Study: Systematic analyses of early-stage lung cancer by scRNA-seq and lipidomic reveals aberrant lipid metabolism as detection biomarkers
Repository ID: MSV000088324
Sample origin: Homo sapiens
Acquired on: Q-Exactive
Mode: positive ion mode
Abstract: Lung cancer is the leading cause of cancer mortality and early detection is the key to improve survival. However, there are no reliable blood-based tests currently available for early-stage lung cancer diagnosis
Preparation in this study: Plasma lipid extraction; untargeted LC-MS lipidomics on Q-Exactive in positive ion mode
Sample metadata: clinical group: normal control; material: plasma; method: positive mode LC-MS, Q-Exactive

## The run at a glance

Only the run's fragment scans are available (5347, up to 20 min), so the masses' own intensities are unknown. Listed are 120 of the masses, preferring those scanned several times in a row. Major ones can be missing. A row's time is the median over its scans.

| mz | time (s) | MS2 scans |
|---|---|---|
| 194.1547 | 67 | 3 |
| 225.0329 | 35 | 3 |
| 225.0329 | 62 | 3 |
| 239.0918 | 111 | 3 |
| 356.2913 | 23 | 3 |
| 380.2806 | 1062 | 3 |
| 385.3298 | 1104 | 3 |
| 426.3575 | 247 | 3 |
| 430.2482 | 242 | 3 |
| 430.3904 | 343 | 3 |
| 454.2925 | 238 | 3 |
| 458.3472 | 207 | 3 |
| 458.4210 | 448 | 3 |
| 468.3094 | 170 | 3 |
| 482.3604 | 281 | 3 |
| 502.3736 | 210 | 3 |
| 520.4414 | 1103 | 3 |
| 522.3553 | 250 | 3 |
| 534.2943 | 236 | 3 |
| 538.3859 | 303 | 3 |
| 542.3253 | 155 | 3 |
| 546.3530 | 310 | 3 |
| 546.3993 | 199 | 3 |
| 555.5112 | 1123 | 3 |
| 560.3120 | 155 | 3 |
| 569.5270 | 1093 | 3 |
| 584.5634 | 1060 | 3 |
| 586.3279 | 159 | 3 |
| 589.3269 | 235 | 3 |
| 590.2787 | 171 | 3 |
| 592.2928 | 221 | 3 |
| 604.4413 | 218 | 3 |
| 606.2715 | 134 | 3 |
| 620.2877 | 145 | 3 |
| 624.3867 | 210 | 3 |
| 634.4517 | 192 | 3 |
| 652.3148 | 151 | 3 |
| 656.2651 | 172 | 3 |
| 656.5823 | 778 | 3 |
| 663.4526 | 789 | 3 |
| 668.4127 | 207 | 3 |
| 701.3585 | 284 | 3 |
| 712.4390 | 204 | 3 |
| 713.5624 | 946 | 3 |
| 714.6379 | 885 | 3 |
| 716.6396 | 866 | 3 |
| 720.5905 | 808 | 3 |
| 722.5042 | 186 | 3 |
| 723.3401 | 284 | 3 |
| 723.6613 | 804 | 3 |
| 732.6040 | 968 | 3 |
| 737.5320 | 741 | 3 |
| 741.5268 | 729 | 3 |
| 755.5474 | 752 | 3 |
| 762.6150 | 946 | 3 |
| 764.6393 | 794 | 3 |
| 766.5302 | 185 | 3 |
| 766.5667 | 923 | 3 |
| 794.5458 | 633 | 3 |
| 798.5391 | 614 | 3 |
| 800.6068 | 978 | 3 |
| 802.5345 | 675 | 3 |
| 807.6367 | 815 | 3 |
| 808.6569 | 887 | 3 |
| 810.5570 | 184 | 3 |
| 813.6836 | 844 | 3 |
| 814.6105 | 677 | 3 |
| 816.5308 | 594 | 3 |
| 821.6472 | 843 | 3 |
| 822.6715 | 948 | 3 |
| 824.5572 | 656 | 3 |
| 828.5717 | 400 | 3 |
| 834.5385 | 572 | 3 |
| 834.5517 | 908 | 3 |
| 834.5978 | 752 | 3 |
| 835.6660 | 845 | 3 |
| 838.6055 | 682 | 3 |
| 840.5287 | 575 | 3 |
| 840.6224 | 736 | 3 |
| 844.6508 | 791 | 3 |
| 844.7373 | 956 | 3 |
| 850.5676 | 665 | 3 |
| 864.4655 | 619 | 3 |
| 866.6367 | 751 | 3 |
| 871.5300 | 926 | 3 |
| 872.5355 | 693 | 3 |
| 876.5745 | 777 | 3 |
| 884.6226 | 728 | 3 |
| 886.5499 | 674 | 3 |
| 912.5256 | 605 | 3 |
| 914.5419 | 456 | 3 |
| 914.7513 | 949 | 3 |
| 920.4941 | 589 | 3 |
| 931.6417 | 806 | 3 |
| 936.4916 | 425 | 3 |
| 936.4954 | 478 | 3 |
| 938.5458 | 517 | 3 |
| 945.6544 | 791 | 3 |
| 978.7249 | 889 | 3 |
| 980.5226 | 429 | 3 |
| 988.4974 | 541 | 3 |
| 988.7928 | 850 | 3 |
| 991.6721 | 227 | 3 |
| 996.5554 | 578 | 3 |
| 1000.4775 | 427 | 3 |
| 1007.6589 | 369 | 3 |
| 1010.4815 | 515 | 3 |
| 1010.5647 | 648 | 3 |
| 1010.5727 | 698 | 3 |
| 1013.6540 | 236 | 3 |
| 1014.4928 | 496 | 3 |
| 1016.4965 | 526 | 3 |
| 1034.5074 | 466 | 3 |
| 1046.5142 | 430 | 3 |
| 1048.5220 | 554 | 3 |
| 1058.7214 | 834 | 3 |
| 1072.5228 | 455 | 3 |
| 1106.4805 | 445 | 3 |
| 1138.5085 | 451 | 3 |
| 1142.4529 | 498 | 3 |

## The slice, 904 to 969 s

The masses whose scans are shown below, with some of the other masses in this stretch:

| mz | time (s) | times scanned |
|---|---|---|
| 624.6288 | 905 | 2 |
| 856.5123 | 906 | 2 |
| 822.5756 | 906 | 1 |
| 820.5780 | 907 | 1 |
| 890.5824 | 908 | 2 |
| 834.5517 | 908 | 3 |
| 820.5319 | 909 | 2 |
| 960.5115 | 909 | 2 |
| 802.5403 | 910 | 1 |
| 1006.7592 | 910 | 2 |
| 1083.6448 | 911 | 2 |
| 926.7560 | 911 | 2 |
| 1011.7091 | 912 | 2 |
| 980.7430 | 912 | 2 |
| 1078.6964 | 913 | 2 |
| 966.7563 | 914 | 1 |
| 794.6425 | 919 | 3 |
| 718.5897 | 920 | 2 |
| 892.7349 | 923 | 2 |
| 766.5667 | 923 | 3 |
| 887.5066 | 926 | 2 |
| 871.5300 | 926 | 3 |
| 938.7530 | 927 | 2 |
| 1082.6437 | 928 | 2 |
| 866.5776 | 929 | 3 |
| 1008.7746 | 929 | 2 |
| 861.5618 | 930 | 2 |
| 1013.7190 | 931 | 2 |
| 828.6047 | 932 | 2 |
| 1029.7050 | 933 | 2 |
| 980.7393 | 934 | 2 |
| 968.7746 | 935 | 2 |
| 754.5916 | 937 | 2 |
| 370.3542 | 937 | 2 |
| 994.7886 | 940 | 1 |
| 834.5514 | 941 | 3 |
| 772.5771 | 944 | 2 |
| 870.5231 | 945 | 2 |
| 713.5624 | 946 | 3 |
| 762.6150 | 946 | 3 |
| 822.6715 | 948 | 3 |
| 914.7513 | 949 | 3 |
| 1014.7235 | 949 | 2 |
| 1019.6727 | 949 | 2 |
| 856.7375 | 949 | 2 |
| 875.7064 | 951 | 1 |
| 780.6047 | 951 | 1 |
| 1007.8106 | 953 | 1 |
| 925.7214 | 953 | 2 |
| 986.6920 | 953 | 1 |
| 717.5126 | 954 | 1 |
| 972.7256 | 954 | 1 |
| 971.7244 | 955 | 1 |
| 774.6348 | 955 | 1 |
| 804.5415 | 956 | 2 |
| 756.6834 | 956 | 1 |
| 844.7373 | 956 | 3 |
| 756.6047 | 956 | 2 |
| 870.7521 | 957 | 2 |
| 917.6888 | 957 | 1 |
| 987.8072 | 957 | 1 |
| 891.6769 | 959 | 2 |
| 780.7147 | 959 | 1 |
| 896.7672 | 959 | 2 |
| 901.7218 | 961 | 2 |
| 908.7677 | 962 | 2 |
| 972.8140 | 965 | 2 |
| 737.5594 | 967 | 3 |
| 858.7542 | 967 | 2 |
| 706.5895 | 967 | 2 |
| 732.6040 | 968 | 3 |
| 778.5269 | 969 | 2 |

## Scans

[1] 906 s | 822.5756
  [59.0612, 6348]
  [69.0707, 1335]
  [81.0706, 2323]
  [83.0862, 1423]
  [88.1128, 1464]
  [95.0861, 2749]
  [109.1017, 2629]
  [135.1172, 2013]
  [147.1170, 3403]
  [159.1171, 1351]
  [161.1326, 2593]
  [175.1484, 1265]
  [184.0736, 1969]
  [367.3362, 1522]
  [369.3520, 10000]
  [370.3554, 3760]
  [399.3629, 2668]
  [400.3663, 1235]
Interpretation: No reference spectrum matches. No formula scored well. Fragments with one fitting formula: 135.1172 C10H15+, 109.1017 C8H13+, 95.0861 C7H11+, 88.1128 C5H14N+, 83.0862 C6H11+, 81.0706 C6H9+, 69.0707 C5H9+, 59.0612 C2H7N2+.

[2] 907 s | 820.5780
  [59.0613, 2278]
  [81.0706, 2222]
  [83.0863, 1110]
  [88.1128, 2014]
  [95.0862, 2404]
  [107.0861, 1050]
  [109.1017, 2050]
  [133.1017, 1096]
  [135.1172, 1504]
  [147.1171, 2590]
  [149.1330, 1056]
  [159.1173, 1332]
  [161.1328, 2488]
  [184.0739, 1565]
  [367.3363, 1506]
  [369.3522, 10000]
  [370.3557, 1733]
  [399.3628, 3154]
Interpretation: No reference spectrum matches. No formula scored well. Fragments with one fitting formula: 161.1328 C12H17+, 159.1173 C12H15+, 149.1330 C11H17+, 147.1171 C11H15+, 135.1172 C10H15+, 133.1017 C10H13+, 109.1017 C8H13+, 107.0861 C8H11+, 95.0862 C7H11+, 88.1128 C5H14N+, 83.0863 C6H11+, 81.0706 C6H9+, 59.0613 C2H7N2+.

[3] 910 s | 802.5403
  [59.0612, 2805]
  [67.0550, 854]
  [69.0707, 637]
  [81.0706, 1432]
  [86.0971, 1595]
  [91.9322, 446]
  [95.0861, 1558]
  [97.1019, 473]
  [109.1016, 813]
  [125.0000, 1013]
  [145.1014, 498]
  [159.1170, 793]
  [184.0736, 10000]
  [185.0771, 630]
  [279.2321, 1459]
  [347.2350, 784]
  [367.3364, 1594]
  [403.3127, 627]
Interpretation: Level 3: PC 38:8 | C46H76NO8P | [M+H]+.
Peak assignments: 367.3364 C27H43+; 347.2350 C18H36O4P+; 279.2321 C18H31O2+; 159.1170 C12H15+; 145.1014 C11H13+; 125.0000 C2H6O4P+; 109.1016 C8H13+; 97.1019 C7H13+; 95.0861 C7H11+; 86.0971 C5H12N+; 81.0706 C6H9+; 69.0707 C5H9+; 67.0550 C5H7+

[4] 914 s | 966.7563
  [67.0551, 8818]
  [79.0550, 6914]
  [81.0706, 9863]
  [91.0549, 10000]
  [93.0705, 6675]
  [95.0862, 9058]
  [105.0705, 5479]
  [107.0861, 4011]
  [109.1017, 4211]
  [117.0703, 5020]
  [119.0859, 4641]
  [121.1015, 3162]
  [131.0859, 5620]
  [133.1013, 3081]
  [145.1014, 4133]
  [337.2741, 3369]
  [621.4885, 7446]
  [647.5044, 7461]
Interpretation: Ion formula C63H100NO6+; adduct and structure open. Likely class: Glycerolipids.
Peak assignments: 647.5044 C43H67O4+; 621.4885 C41H65O4+; 337.2741 C21H37O3+; 145.1014 C11H13+; 133.1013 C10H13+; 131.0859 C10H11+; 121.1015 C9H13+; 119.0859 C9H11+; 117.0703 C9H9+; 109.1017 C8H13+; 107.0861 C8H11+; 105.0705 C8H9+; 95.0862 C7H11+; 93.0705 C7H9+; 91.0549 C7H7+; 81.0706 C6H9+; 79.0550 C6H7+; 67.0551 C5H7+

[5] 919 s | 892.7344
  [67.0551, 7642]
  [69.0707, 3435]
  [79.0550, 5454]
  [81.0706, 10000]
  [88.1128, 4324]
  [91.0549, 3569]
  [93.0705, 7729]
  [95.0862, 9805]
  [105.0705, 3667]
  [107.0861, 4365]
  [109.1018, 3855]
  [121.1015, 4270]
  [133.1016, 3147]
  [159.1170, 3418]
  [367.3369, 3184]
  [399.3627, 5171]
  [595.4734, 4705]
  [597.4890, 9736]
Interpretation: Ion formula C57H98NO6+; adduct and structure open. A better scan would help confirm this.
Peak assignments: 597.4890 C39H65O4+; 595.4734 C39H63O4+; 399.3627 C28H47O+; 367.3369 C27H43+; 159.1170 C12H15+; 133.1016 C10H13+; 121.1015 C9H13+; 109.1018 C8H13+; 107.0861 C8H11+; 105.0705 C8H9+; 95.0862 C7H11+; 93.0705 C7H9+; 91.0549 C7H7+; 81.0706 C6H9+; 79.0550 C6H7+; 69.0707 C5H9+; 67.0551 C5H7+

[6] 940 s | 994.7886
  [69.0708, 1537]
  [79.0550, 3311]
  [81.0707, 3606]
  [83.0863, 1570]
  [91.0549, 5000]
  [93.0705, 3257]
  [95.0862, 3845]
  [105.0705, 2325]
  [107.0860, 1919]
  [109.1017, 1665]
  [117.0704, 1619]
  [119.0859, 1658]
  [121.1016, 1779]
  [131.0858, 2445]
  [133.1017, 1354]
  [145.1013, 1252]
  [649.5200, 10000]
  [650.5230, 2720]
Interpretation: Lipid: TG 62:13 (C65H100O6, [M+NH4]+). Sum composition; the individual chains are not resolved.
Peak assignments: 649.5200 C43H69O4+; 145.1013 C11H13+; 133.1017 C10H13+; 131.0858 C10H11+; 121.1016 C9H13+; 119.0859 C9H11+; 117.0704 C9H9+; 109.1017 C8H13+; 107.0860 C8H11+; 105.0705 C8H9+; 95.0862 C7H11+; 93.0705 C7H9+; 91.0549 C7H7+; 83.0863 C6H11+; 81.0707 C6H9+; 79.0550 C6H7+; 69.0708 C5H9+

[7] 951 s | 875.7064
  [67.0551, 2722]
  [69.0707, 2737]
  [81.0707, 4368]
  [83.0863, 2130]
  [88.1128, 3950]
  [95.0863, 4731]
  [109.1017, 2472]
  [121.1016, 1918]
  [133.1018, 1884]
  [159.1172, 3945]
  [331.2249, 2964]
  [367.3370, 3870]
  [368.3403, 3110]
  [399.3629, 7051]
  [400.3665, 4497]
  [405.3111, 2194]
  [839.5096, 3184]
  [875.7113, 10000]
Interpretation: C55H96NaO6+; most likely C55H96O6 as [M+Na]+. No structure assigned. Likely class: Glycerolipids. A better scan would help confirm this.
Peak assignments: 875.7113 C55H96NaO6+ (precursor); 331.2249 C19H32NaO3+; 159.1172 C12H15+; 133.1018 C10H13+; 121.1016 C9H13+; 109.1017 C8H13+; 95.0863 C7H11+; 83.0863 C6H11+; 81.0707 C6H9+; 69.0707 C5H9+; 67.0551 C5H7+

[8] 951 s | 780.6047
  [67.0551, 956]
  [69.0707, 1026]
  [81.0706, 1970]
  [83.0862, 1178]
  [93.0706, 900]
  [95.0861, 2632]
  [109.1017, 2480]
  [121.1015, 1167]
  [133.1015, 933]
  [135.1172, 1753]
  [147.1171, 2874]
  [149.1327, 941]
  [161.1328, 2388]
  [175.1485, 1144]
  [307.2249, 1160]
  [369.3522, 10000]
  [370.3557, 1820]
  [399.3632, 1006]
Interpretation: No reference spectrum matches. No formula scored well. Fragments with one fitting formula: 149.1327 C11H17+, 147.1171 C11H15+, 135.1172 C10H15+, 133.1015 C10H13+, 121.1015 C9H13+, 109.1017 C8H13+, 95.0861 C7H11+, 93.0706 C7H9+, 83.0862 C6H11+, 81.0706 C6H9+, 69.0707 C5H9+, 67.0551 C5H7+.

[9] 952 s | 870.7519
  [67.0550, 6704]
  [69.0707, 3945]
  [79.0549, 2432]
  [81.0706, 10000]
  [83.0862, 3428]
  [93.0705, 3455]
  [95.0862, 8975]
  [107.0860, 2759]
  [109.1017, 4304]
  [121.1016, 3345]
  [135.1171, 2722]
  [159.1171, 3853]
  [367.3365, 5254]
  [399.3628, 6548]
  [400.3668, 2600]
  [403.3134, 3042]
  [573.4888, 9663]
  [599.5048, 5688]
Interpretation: Ion formula C55H100NO6+; adduct and structure open. Likely class: Glycerolipids.
Peak assignments: 599.5048 C39H67O4+; 573.4888 C37H65O4+; 399.3628 C28H47O+; 367.3365 C27H43+; 159.1171 C12H15+; 135.1171 C10H15+; 121.1016 C9H13+; 109.1017 C8H13+; 107.0860 C8H11+; 95.0862 C7H11+; 93.0705 C7H9+; 83.0862 C6H11+; 81.0706 C6H9+; 79.0549 C6H7+; 69.0707 C5H9+; 67.0550 C5H7+

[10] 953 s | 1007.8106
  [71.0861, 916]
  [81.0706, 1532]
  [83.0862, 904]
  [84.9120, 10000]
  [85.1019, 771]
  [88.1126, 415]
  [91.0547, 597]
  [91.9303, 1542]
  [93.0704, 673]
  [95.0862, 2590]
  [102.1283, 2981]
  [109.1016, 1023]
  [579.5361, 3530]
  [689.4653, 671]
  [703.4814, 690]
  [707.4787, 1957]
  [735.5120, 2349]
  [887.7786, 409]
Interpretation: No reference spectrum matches. No formula scored well. Fragments with one fitting formula: 109.1016 C8H13+, 102.1283 C6H16N+, 95.0862 C7H11+, 93.0704 C7H9+, 91.0547 C7H7+, 85.1019 C6H13+, 83.0862 C6H11+, 81.0706 C6H9+, 71.0861 C5H11+.

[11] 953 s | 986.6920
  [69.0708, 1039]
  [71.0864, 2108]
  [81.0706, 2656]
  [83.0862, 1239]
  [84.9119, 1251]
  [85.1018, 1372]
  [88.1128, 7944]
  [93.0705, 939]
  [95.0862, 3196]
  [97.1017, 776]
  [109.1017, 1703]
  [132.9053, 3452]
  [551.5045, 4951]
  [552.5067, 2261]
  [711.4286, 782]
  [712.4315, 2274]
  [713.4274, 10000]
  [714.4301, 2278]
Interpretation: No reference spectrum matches. No formula scored well. Fragments with one fitting formula: 109.1017 C8H13+, 97.1017 C7H13+, 95.0862 C7H11+, 93.0705 C7H9+, 88.1128 C5H14N+, 85.1018 C6H13+, 83.0862 C6H11+, 81.0706 C6H9+, 71.0864 C5H11+, 69.0708 C5H9+.

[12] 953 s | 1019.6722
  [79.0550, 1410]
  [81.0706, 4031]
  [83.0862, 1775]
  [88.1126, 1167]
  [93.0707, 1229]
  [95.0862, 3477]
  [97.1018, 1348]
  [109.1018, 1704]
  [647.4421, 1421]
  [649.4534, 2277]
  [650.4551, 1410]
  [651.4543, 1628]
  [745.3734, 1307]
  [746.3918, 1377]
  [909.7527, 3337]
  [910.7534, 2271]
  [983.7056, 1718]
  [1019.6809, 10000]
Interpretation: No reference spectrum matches. No formula scored well. Precursor loses HCl to 983.7056. Fragments with one fitting formula: 109.1018 C8H13+, 97.1018 C7H13+, 95.0862 C7H11+, 93.0707 C7H9+, 88.1126 C5H14N+, 83.0862 C6H11+, 81.0706 C6H9+, 79.0550 C6H7+.

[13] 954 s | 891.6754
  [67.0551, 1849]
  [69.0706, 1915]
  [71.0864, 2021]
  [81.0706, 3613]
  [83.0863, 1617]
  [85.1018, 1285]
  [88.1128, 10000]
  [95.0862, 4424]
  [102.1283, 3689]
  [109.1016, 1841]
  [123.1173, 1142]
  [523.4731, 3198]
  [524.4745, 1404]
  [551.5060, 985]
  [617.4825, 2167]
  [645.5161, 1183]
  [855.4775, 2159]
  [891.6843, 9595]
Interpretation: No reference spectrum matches. No formula scored well. Fragments with one fitting formula: 123.1173 C9H15+, 109.1016 C8H13+, 102.1283 C6H16N+, 95.0862 C7H11+, 88.1128 C5H14N+, 85.1018 C6H13+, 83.0863 C6H11+, 81.0706 C6H9+, 71.0864 C5H11+, 69.0706 C5H9+, 67.0551 C5H7+.

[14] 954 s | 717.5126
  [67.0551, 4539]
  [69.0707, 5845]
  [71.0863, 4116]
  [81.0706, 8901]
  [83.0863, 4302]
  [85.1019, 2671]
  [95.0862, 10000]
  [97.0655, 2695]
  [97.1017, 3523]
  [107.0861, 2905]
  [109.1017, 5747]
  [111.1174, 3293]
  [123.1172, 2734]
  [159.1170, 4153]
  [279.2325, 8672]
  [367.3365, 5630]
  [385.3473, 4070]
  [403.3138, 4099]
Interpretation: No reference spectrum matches. Tentative formulas, best first: C46H69O6+ 0.09. Fragments with one fitting formula: 123.1172 C9H15+, 111.1174 C8H15+, 109.1017 C8H13+, 107.0861 C8H11+, 97.1017 C7H13+, 95.0862 C7H11+, 85.1019 C6H13+, 83.0863 C6H11+, 81.0706 C6H9+, 71.0863 C5H11+, 69.0707 C5H9+, 67.0551 C5H7+.

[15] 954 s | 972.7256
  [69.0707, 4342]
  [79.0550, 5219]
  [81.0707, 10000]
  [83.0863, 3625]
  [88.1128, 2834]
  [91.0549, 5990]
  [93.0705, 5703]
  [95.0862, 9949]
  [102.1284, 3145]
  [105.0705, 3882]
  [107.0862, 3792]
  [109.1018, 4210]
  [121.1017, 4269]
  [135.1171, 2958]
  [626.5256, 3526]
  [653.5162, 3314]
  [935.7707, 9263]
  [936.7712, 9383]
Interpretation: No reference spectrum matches. No formula scored well. Fragments with one fitting formula: 135.1171 C10H15+, 121.1017 C9H13+, 109.1018 C8H13+, 107.0862 C8H11+, 105.0705 C8H9+, 102.1284 C6H16N+, 95.0862 C7H11+, 93.0705 C7H9+, 91.0549 C7H7+, 88.1128 C5H14N+, 83.0863 C6H11+, 81.0707 C6H9+, 79.0550 C6H7+, 69.0707 C5H9+. Commonly read as 91.0549 (benzyl or tropylium), though other structures fit.

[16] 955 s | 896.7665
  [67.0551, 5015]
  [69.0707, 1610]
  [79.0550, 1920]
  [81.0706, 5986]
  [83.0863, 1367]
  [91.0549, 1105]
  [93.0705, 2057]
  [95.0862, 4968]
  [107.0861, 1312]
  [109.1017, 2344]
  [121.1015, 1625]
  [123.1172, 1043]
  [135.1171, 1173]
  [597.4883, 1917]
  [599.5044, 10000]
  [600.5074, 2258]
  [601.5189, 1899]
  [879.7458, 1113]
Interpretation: triacylglycerol; TG 54:6; C57H98O6; [M+NH4]+.
Peak assignments: 879.7458 C57H99O6+ (NH3 lost); 601.5189 C39H69O4+; 599.5044 C39H67O4+; 597.4883 C39H65O4+; 135.1171 C10H15+; 123.1172 C9H15+; 121.1015 C9H13+; 109.1017 C8H13+; 107.0861 C8H11+; 95.0862 C7H11+; 93.0705 C7H9+; 91.0549 C7H7+; 83.0863 C6H11+; 81.0706 C6H9+; 79.0550 C6H7+; 69.0707 C5H9+; 67.0551 C5H7+

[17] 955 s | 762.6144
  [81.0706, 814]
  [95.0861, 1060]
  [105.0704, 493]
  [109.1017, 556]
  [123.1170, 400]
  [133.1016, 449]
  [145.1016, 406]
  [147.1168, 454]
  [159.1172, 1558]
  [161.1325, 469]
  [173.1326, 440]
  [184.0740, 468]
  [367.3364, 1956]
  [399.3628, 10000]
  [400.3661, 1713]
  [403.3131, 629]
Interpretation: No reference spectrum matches. No formula scored well. Fragments with one fitting formula: 159.1172 C12H15+, 109.1017 C8H13+, 95.0861 C7H11+, 81.0706 C6H9+.

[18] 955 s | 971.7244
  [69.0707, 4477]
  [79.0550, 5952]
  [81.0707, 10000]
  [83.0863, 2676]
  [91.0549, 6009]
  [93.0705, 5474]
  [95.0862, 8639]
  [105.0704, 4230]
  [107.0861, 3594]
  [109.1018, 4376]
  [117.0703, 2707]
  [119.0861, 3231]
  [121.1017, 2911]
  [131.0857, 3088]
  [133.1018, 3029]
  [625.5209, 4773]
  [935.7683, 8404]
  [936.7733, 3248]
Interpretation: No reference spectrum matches. No formula scored well. Fragments with one fitting formula: 133.1018 C10H13+, 131.0857 C10H11+, 121.1017 C9H13+, 119.0861 C9H11+, 117.0703 C9H9+, 109.1018 C8H13+, 107.0861 C8H11+, 105.0704 C8H9+, 95.0862 C7H11+, 93.0705 C7H9+, 91.0549 C7H7+, 83.0863 C6H11+, 81.0707 C6H9+, 79.0550 C6H7+, 69.0707 C5H9+. Commonly read as 91.0549 (benzyl or tropylium), though other structures fit.

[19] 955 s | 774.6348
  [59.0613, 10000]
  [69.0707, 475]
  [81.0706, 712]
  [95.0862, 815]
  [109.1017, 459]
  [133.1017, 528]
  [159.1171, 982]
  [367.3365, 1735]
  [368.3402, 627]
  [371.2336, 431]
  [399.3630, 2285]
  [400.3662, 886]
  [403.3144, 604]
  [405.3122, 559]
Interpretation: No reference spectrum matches. No formula scored well. Fragments with one fitting formula: 159.1171 C12H15+, 133.1017 C10H13+, 95.0862 C7H11+, 81.0706 C6H9+, 59.0613 C2H7N2+.

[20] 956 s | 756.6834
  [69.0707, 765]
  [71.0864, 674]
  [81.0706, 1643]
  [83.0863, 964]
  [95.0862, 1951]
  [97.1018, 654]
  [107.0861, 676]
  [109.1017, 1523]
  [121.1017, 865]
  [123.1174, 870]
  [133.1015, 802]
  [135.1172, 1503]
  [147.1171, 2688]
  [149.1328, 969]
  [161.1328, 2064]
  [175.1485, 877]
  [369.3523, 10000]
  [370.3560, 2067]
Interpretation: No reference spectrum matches. Tentative formulas, best first: C49H90NO4+ 0.42. Fragments with one fitting formula: 161.1328 C12H17+, 149.1328 C11H17+, 147.1171 C11H15+, 135.1172 C10H15+, 133.1015 C10H13+, 123.1174 C9H15+, 121.1017 C9H13+, 109.1017 C8H13+, 107.0861 C8H11+, 97.1018 C7H13+, 95.0862 C7H11+, 83.0863 C6H11+, 81.0706 C6H9+, 71.0864 C5H11+, 69.0707 C5H9+.

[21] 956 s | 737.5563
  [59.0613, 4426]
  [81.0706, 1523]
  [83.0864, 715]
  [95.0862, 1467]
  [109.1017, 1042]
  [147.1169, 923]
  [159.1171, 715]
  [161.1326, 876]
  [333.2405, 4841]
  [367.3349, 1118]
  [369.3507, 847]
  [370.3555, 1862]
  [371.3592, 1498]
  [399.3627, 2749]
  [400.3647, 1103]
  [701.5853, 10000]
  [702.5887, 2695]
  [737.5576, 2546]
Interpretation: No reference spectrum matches. No formula scored well. Precursor loses HCl to 701.5853. Fragments with one fitting formula: 159.1171 C12H15+, 109.1017 C8H13+, 95.0862 C7H11+, 83.0864 C6H11+, 81.0706 C6H9+, 59.0613 C2H7N2+.

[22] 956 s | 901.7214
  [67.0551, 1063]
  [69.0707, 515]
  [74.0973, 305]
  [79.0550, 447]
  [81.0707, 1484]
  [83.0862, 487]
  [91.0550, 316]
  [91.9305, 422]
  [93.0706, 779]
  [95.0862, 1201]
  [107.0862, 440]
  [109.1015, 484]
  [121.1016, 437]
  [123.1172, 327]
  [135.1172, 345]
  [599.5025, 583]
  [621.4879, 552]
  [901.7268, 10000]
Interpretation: Appears at about the same time as scan 16, and together they fit one molecule, C57H98O6, as [M+NH4]+ there and [M+Na]+ here. The ion is then C57H98NaO6+.
Peak assignments: 901.7268 C57H98NaO6+ (precursor); 135.1172 C10H15+; 123.1172 C9H15+; 121.1016 C9H13+; 109.1015 C8H13+; 107.0862 C8H11+; 95.0862 C7H11+; 93.0706 C7H9+; 91.0550 C7H7+; 83.0862 C6H11+; 81.0707 C6H9+; 79.0550 C6H7+; 69.0707 C5H9+; 67.0551 C5H7+

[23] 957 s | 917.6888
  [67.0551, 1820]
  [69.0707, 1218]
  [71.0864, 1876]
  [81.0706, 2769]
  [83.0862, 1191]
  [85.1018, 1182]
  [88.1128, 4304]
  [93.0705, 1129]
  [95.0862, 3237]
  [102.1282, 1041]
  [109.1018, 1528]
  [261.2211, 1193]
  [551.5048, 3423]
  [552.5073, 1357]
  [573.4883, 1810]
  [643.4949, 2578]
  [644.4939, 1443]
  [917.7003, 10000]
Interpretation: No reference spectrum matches. No formula scored well. Fragments with one fitting formula: 109.1018 C8H13+, 102.1282 C6H16N+, 95.0862 C7H11+, 93.0705 C7H9+, 88.1128 C5H14N+, 85.1018 C6H13+, 83.0862 C6H11+, 81.0706 C6H9+, 71.0864 C5H11+, 69.0707 C5H9+, 67.0551 C5H7+.

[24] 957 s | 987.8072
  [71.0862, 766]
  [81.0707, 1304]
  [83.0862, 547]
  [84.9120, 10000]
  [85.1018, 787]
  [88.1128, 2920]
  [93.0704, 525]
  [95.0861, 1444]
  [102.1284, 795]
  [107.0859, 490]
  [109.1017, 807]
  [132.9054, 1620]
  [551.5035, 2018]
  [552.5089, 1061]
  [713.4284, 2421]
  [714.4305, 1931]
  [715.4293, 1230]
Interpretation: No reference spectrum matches. No formula scored well. Fragments with one fitting formula: 109.1017 C8H13+, 102.1284 C6H16N+, 95.0861 C7H11+, 93.0704 C7H9+, 88.1128 C5H14N+, 85.1018 C6H13+, 83.0862 C6H11+, 81.0707 C6H9+, 71.0862 C5H11+.

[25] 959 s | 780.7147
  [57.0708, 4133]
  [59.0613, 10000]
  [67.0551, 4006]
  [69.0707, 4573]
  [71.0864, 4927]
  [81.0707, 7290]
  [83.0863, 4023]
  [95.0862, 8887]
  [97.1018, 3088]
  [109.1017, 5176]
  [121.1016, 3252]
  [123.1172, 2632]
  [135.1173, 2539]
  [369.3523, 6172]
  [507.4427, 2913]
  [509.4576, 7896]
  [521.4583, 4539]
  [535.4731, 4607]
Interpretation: Ion formula C48H94NO6+; adduct and structure open.
Peak assignments: 535.4731 C34H63O4+; 521.4583 C33H61O4+; 509.4576 C32H61O4+; 507.4427 C32H59O4+; 369.3523 C27H45+; 135.1173 C10H15+; 123.1172 C9H15+; 121.1016 C9H13+; 109.1017 C8H13+; 97.1018 C7H13+; 95.0862 C7H11+; 83.0863 C6H11+; 81.0707 C6H9+; 71.0864 C5H11+; 69.0707 C5H9+; 67.0551 C5H7+; 57.0708 C4H9+

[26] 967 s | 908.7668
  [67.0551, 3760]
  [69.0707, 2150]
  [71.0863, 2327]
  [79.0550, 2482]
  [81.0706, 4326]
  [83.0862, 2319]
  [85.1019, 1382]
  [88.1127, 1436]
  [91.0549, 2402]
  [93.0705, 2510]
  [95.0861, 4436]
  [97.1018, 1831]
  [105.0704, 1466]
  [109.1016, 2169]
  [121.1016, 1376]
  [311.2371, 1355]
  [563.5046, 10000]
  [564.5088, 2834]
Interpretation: Ion formula C58H102NO6+; adduct and structure open.
Peak assignments: 563.5046 C36H67O4+; 311.2371 C22H31O+; 121.1016 C9H13+; 109.1016 C8H13+; 105.0704 C8H9+; 97.1018 C7H13+; 95.0861 C7H11+; 93.0705 C7H9+; 91.0549 C7H7+; 85.1019 C6H13+; 83.0862 C6H11+; 81.0706 C6H9+; 79.0550 C6H7+; 71.0863 C5H11+; 69.0707 C5H9+; 67.0551 C5H7+

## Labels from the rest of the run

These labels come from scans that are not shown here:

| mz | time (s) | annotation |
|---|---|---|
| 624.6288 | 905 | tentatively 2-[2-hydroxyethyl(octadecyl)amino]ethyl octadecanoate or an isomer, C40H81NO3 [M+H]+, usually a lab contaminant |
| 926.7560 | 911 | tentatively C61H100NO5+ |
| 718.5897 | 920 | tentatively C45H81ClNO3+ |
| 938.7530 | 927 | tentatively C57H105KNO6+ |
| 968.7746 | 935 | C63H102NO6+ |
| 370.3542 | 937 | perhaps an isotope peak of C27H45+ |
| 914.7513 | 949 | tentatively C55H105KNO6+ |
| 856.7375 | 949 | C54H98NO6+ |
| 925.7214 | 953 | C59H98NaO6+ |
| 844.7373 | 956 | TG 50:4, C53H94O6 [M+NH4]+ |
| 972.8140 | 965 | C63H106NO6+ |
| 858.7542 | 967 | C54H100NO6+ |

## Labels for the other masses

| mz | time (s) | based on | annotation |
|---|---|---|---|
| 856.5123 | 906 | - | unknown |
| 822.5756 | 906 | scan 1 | unknown |
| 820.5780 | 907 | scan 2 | unknown |
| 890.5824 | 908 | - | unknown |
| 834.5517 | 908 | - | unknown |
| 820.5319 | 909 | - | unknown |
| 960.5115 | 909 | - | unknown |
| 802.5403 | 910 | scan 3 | PC 38:8, C46H76NO8P [M+H]+ |
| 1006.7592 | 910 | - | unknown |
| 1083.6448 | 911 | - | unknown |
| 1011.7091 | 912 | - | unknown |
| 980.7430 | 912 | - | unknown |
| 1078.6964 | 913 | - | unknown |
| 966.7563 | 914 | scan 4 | C63H100NO6+ |
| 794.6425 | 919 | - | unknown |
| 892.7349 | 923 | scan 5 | probably C57H98NO6+ |
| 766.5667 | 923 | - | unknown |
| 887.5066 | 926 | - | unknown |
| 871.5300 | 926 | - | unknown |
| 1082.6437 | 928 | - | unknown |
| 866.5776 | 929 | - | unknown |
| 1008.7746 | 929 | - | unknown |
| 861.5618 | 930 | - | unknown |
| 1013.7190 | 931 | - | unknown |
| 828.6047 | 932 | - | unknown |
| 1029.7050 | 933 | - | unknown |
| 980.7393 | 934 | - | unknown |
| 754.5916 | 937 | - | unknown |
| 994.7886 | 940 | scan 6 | TG 62:13, C65H100O6 [M+NH4]+ |
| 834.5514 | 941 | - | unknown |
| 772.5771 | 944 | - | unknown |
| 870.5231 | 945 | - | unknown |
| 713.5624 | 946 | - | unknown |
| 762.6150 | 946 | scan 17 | unknown |
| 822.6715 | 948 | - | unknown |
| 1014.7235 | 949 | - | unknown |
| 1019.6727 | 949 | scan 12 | unknown |
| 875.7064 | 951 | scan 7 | probably C55H96O6 [M+Na]+ |
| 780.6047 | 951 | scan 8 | unknown |
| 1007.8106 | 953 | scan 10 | unknown |
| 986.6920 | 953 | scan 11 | unknown |
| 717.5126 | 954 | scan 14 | unknown |
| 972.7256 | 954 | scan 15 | unknown |
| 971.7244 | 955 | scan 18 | unknown |
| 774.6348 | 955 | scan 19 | unknown |
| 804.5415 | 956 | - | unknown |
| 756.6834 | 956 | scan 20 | unknown |
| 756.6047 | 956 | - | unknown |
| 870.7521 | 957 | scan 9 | C55H100NO6+ |
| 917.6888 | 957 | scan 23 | unknown |
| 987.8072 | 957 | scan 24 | unknown |
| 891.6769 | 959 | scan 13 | unknown |
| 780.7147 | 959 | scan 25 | C48H94NO6+ |
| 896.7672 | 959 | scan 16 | TG 54:6, C57H98O6 [M+NH4]+ |
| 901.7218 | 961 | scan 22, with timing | probably [M+Na]+ of the molecule that gives 896.7672 (TG 54:6) |
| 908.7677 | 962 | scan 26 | C58H102NO6+ |
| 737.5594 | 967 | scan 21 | unknown |
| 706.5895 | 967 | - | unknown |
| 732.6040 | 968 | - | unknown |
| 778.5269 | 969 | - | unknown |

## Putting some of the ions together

- At 959 s, 2 masses probably come from one molecule, TG 54:6 (C57H98O6): 896.7672 [M+NH4]+ and 901.7218 [M+Na]+.